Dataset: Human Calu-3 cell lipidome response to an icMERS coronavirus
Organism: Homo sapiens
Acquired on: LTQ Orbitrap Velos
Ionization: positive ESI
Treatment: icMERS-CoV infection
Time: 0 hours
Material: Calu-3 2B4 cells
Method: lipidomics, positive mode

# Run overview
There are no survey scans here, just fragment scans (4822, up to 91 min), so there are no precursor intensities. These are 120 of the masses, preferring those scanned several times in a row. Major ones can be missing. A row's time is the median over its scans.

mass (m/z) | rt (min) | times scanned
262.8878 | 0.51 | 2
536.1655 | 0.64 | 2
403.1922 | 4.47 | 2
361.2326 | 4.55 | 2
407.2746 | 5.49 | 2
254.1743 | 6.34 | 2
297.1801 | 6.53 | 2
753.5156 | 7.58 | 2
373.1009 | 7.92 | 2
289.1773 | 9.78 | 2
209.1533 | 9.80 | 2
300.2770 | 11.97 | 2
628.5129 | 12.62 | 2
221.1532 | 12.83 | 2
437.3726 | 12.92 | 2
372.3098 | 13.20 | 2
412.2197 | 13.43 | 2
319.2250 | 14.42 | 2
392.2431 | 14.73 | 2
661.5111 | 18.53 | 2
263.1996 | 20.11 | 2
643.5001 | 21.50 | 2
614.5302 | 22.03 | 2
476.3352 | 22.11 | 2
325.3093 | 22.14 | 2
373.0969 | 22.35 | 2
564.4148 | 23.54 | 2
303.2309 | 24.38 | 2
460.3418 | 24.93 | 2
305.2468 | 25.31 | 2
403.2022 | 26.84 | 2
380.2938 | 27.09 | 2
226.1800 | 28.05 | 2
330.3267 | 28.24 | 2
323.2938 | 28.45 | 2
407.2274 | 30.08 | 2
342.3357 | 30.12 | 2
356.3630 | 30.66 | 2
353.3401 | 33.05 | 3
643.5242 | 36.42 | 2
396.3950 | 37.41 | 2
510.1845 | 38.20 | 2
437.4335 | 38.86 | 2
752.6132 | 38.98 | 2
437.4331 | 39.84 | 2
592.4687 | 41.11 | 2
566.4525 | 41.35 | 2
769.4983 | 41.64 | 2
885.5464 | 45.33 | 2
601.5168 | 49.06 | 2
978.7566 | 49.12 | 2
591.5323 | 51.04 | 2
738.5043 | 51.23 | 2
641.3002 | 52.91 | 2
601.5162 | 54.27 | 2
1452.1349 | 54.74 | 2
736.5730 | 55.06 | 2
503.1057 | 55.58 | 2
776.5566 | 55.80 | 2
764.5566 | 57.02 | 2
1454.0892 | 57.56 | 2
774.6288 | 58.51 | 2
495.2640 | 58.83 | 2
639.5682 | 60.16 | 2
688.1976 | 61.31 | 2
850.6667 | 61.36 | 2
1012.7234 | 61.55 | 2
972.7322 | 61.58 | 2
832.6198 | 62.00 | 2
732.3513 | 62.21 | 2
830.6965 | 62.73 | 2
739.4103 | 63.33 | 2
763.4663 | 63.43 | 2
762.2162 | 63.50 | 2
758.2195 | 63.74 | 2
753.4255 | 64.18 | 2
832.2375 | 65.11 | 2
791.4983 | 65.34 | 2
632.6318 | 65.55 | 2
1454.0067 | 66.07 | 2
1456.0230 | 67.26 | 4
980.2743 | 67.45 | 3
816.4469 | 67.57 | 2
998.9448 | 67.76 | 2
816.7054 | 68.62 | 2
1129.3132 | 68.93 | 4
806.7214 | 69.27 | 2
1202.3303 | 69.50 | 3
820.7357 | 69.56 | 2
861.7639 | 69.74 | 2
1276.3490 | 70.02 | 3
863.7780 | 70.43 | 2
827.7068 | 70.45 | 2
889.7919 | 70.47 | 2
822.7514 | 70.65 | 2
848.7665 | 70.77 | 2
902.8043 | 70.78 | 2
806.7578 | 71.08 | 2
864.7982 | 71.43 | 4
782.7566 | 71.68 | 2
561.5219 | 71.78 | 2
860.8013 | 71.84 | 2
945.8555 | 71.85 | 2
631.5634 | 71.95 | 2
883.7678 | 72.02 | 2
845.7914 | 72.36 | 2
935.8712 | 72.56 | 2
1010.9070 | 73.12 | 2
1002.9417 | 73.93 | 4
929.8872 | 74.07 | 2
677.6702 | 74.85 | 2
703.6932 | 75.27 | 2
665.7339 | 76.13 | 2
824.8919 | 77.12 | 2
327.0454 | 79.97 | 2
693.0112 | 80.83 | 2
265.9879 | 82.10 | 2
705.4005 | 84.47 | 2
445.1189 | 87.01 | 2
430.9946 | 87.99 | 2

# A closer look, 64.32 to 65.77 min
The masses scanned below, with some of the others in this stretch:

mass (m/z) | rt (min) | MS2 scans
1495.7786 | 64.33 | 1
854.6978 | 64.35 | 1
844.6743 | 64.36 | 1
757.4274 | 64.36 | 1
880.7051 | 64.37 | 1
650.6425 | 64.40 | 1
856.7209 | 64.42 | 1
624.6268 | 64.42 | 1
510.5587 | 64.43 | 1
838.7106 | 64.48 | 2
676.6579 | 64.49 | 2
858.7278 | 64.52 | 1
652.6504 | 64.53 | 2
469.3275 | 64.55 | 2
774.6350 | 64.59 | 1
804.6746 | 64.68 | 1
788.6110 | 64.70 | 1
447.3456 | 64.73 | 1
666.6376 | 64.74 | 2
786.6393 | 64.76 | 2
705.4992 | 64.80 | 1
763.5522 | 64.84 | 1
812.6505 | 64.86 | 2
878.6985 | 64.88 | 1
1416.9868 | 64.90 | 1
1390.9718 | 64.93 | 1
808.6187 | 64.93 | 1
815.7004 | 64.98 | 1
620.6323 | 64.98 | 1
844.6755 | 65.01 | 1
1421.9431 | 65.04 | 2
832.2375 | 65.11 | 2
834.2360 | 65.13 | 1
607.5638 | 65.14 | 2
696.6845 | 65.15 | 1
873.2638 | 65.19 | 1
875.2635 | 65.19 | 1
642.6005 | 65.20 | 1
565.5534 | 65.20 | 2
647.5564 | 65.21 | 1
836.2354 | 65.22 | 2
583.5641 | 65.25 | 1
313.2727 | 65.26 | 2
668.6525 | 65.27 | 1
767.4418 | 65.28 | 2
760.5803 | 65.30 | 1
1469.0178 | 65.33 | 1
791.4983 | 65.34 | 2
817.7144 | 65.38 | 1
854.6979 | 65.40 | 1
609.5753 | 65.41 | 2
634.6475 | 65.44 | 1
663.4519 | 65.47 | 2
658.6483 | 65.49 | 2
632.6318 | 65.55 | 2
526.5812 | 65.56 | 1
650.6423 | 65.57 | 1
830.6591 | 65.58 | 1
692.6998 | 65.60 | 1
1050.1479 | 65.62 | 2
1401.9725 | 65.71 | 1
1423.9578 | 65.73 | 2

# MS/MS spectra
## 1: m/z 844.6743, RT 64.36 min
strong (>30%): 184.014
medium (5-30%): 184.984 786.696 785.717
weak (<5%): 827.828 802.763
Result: Ion formula probably C48H95NO8P+. A better scan would help confirm this.

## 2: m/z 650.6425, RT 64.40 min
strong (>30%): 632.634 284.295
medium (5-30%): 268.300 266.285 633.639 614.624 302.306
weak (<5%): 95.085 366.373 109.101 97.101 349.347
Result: A weak lead: Cer 42:1;O2, C42H83NO3, [M+H]+.
Peak formulas, by exact mass:
  266.285 C18H36N+
  268.300 C18H38N+
  284.295 C18H38NO+
  302.306 C18H40NO2+
  614.624 C42H80NO+ (2 H2O lost)
  632.634 C42H82NO2+ (H2O lost)

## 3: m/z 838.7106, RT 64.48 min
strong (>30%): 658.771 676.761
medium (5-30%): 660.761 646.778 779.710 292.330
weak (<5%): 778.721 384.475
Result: Ion formula C50H96NO8+; adduct and structure open. A better scan would help confirm this. Much of the strong signal is not assigned to this ion.

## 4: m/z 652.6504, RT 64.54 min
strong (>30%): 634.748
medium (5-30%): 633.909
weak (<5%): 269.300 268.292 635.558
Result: Reads as inorganic or metal-containing ion.

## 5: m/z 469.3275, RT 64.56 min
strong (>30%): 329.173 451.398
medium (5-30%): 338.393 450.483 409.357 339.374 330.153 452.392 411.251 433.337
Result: Ion formula probably C28H46NaO4+.

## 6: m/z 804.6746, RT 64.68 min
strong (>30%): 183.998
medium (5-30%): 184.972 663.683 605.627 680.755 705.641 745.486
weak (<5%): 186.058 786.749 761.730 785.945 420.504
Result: Ion formula probably C46H93NO7P+. What was isolated is the M+2 isotope of that ion.

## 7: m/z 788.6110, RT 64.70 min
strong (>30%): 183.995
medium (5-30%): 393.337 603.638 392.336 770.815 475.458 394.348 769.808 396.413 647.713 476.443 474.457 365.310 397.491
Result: Ion formula probably C44H87NO8P+. A better scan would help confirm this.
Peak formulas, by exact mass:
  392.336 C21H46NO5+
  393.337 C25H45O3+
  394.348 C28H44N+

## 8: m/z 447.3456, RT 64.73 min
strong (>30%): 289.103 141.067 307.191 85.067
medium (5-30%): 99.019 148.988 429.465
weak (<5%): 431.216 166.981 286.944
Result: C28H47O4+; most likely C28H46O4 as [M+H]+. No structure assigned. Much of the strong signal is not assigned to this ion.

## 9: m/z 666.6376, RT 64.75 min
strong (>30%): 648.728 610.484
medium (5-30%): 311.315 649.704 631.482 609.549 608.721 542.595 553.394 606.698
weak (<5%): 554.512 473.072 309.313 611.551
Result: Ion formula probably C42H84NO4+. Much of the strong signal is not assigned to this ion.

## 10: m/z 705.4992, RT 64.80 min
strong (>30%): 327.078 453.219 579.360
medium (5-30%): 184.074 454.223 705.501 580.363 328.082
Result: Ion formula probably C45H70O4P+.
Peak formulas, by exact mass:
  327.078 C18H16O4P+
  453.219 C27H34O4P+
  579.360 C36H52O4P+
  705.501 C45H70O4P+ (precursor)
Possible structures for C45H69O4P [M+H]+ (probability):
  tris(2-nonylphenyl) phosphate, CCCCCCCCCc1ccccc1OP(=O)(Oc1ccccc1CCCCCCCCC)Oc1ccccc1CCCCCCCCC, p=9%
  tris[2-(7-methyloctyl)phenyl] phosphate, CC(C)CCCCCCc1ccccc1OP(=O)(Oc1ccccc1CCCCCCC(C)C)Oc1ccccc1CCCCCCC(C)C, p=7%
  tris(4-nonylphenyl) phosphate, CCCCCCCCCc1ccc(OP(=O)(Oc2ccc(CCCCCCCCC)cc2)Oc2ccc(CCCCCCCCC)cc2)cc1, p=7%
  CCCCCCC(C)(C)c1ccc(OP(=O)(Oc2ccc(C(C)(C)CCCCCC)cc2)Oc2ccc(C(C)(C)CCCCCC)cc2)cc1 (in silico), p=4%
  other, p=73%

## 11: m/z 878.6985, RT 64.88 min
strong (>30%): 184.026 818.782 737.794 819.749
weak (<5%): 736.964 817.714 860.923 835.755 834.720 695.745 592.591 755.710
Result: Ion formula probably C52H97NO7P+. A better scan would help confirm this.

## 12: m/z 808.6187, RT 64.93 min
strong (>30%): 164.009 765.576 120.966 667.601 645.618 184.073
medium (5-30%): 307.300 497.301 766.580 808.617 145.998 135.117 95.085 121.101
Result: Ion formula probably C47H87NO7P+.
Peak formulas, by exact mass:
  95.085 C7H11+
  121.101 C9H13+
  135.117 C10H15+
  184.073 C5H15NO4P+
  307.300 C21H39O+
  497.301 C27H46O6P+
  645.618 C43H81O3+
  667.601 C45H79O3+
  765.576 C45H82O7P+ (C2H5N lost)
  808.617 C47H87NO7P+ (precursor)

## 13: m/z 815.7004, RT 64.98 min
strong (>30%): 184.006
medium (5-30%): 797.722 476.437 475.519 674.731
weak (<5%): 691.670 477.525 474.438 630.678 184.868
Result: Ion formula probably C47H96N2O6P+. A better scan would help confirm this.

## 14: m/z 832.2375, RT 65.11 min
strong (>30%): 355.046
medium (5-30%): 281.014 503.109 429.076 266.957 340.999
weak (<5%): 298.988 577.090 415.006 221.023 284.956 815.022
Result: Reads as siloxane background ion. A better scan would help confirm this.

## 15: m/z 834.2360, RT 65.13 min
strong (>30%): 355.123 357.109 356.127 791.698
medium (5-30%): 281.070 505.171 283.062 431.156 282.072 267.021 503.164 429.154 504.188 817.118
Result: Reads as siloxane background ion. A better scan would help confirm this.

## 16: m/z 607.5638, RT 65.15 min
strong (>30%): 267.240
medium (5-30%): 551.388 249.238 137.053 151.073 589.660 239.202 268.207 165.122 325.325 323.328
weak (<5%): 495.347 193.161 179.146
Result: Ion formula C39H75O4+; adduct and structure open. A better scan would help confirm this.

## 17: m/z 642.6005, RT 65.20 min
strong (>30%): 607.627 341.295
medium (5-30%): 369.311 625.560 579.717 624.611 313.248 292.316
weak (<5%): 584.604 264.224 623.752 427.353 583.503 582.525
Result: Ion formula probably C39H80NO5+.

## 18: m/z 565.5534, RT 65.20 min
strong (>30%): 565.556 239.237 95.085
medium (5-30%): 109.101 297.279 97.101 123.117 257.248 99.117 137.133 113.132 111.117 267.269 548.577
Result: Ion formula probably C37H73O3+. This ion alone may not settle the call.
Peak formulas, by exact mass:
  95.085 C7H11+
  97.101 C7H13+
  99.117 C7H15+
  109.101 C8H13+
  111.117 C8H15+
  113.132 C8H17+
  123.117 C9H15+
  137.133 C10H17+
  239.237 C16H31O+
  257.248 C16H33O2+
  267.269 C18H35O+
  297.279 C19H37O2+
  565.556 C37H73O3+ (precursor)

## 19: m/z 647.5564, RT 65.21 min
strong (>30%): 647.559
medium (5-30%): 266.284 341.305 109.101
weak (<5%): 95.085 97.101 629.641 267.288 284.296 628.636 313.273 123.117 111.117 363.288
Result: Ion formula C39H76NaO5+; adduct and structure open.
Peak formulas, by exact mass:
  95.085 C7H11+
  97.101 C7H13+
  109.101 C8H13+
  111.117 C8H15+
  123.117 C9H15+
  313.273 C19H37O3+
  341.305 C21H41O3+
  363.288 C21H40NaO3+
  647.559 C39H76NaO5+ (precursor)

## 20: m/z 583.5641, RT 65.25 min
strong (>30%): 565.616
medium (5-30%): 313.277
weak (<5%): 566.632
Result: Ion formula probably C37H75O4+. A better scan would help confirm this. Much of the strong signal is not assigned to this ion.

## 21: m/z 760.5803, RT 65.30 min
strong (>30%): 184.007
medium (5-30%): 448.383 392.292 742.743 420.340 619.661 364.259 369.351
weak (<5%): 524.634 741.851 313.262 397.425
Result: Ion formula probably C42H83NO8P+. A better scan would help confirm this.
Peak formulas, by exact mass:
  369.351 C27H45+
  392.292 C20H43NO4P+

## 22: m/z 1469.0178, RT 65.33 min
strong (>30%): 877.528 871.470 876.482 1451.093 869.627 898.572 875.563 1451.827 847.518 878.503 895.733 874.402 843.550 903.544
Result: Ion formula probably C81H148NO17P2+. A better scan would help confirm this. Much of the strong signal is not assigned to this ion.

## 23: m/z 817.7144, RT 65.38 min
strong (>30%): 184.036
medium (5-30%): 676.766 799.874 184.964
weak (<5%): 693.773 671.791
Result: A weak lead: SM 42:0;O2, C47H97N2O6P, [M+H]+. This ion alone may not settle the call.
Peak formulas, by exact mass:
  184.036 C4H11NO5P+

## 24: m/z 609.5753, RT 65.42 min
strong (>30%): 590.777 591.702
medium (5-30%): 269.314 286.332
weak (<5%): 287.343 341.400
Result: Reads as inorganic or metal-containing ion.

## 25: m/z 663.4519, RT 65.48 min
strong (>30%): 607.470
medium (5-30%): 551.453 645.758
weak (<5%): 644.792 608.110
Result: Ion formula C42H64O4P+; adduct and structure open. A better scan would help confirm this.

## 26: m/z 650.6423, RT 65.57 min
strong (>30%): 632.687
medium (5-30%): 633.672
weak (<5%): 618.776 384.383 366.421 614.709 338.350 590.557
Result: Ion formula probably C42H84NO3+. A better scan would help confirm this.

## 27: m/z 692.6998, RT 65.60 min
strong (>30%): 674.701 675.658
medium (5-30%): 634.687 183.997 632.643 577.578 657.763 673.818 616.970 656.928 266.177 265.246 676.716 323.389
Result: Reads as inorganic or metal-containing ion.

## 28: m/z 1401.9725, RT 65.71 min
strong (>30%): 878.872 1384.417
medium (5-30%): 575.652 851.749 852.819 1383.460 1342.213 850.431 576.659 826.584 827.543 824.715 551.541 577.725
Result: Ion formula probably C77H143O17P2+. This ion alone may not settle the call. Much of the strong signal is not assigned to this ion.

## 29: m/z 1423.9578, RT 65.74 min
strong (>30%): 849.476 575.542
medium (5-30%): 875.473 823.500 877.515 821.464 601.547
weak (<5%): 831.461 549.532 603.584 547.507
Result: Ion formula probably C77H142NaO17P2+. A better scan would help confirm this. Much of the strong signal is not assigned to this ion.

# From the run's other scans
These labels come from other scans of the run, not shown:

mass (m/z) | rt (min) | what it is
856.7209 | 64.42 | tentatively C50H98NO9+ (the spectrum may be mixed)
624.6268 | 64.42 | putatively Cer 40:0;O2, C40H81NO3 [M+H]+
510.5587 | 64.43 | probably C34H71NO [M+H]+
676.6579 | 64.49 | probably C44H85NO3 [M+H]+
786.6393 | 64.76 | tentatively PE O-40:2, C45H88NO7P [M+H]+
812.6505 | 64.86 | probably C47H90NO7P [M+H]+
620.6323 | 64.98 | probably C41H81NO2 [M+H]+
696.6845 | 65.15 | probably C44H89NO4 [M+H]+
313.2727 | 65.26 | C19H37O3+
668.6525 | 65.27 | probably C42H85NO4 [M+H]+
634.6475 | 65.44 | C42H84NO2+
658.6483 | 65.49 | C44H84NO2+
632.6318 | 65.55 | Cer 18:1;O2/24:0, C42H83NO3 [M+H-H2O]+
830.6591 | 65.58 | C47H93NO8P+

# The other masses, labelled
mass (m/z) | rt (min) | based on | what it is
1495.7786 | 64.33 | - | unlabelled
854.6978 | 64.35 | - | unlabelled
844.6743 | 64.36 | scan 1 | tentatively C48H95NO8P+
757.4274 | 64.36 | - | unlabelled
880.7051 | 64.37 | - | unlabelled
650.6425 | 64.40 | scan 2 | tentatively Cer 42:1;O2, C42H83NO3 [M+H]+
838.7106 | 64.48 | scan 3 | probably C50H96NO8+ (the spectrum may be mixed)
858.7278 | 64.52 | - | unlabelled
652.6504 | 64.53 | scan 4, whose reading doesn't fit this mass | unlabelled
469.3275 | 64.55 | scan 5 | tentatively C28H46NaO4+
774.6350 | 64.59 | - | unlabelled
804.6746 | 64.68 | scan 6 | perhaps an isotope peak of C46H93NO7P+
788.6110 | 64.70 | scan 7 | tentatively C44H87NO8P+
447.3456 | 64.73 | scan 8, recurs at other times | probably C28H46O4 [M+H]+ (the spectrum may be mixed) (perhaps background, or a peak's tail)
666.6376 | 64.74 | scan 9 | tentatively C42H84NO4+ (the spectrum may be mixed)
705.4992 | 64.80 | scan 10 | tentatively C45H70O4P+
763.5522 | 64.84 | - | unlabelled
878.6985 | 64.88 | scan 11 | tentatively C52H97NO7P+
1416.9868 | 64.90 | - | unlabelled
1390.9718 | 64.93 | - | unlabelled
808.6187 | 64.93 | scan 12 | tentatively C47H87NO7P+
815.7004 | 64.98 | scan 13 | tentatively C47H96N2O6P+
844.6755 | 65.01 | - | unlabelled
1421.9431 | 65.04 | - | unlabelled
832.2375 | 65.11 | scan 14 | probably a siloxane background ion
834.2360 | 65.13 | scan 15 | probably a siloxane background ion
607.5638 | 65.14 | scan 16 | probably C39H75O4+
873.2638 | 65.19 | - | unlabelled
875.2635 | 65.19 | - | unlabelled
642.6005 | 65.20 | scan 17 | tentatively C39H80NO5+
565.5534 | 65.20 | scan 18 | tentatively C37H73O3+
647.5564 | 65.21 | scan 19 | C39H76NaO5+
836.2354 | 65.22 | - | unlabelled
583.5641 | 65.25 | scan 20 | tentatively C37H75O4+ (the spectrum may be mixed)
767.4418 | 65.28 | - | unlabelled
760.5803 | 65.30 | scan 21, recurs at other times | tentatively C42H83NO8P+ (perhaps background, or a peak's tail)
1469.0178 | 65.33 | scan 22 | tentatively C81H148NO17P2+ (the spectrum may be mixed)
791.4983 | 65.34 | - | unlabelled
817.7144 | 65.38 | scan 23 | tentatively SM 42:0;O2, C47H97N2O6P [M+H]+
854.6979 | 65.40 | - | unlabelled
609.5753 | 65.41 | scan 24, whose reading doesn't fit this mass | unlabelled
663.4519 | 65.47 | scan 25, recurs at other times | probably C42H64O4P+ (perhaps background, or a peak's tail)
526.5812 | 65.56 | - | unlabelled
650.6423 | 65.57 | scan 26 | tentatively C42H84NO3+
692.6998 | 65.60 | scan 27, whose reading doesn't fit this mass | unlabelled
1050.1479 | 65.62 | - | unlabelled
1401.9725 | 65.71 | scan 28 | tentatively C77H143O17P2+ (the spectrum may be mixed)
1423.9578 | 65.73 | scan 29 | tentatively C77H142NaO17P2+ (the spectrum may be mixed)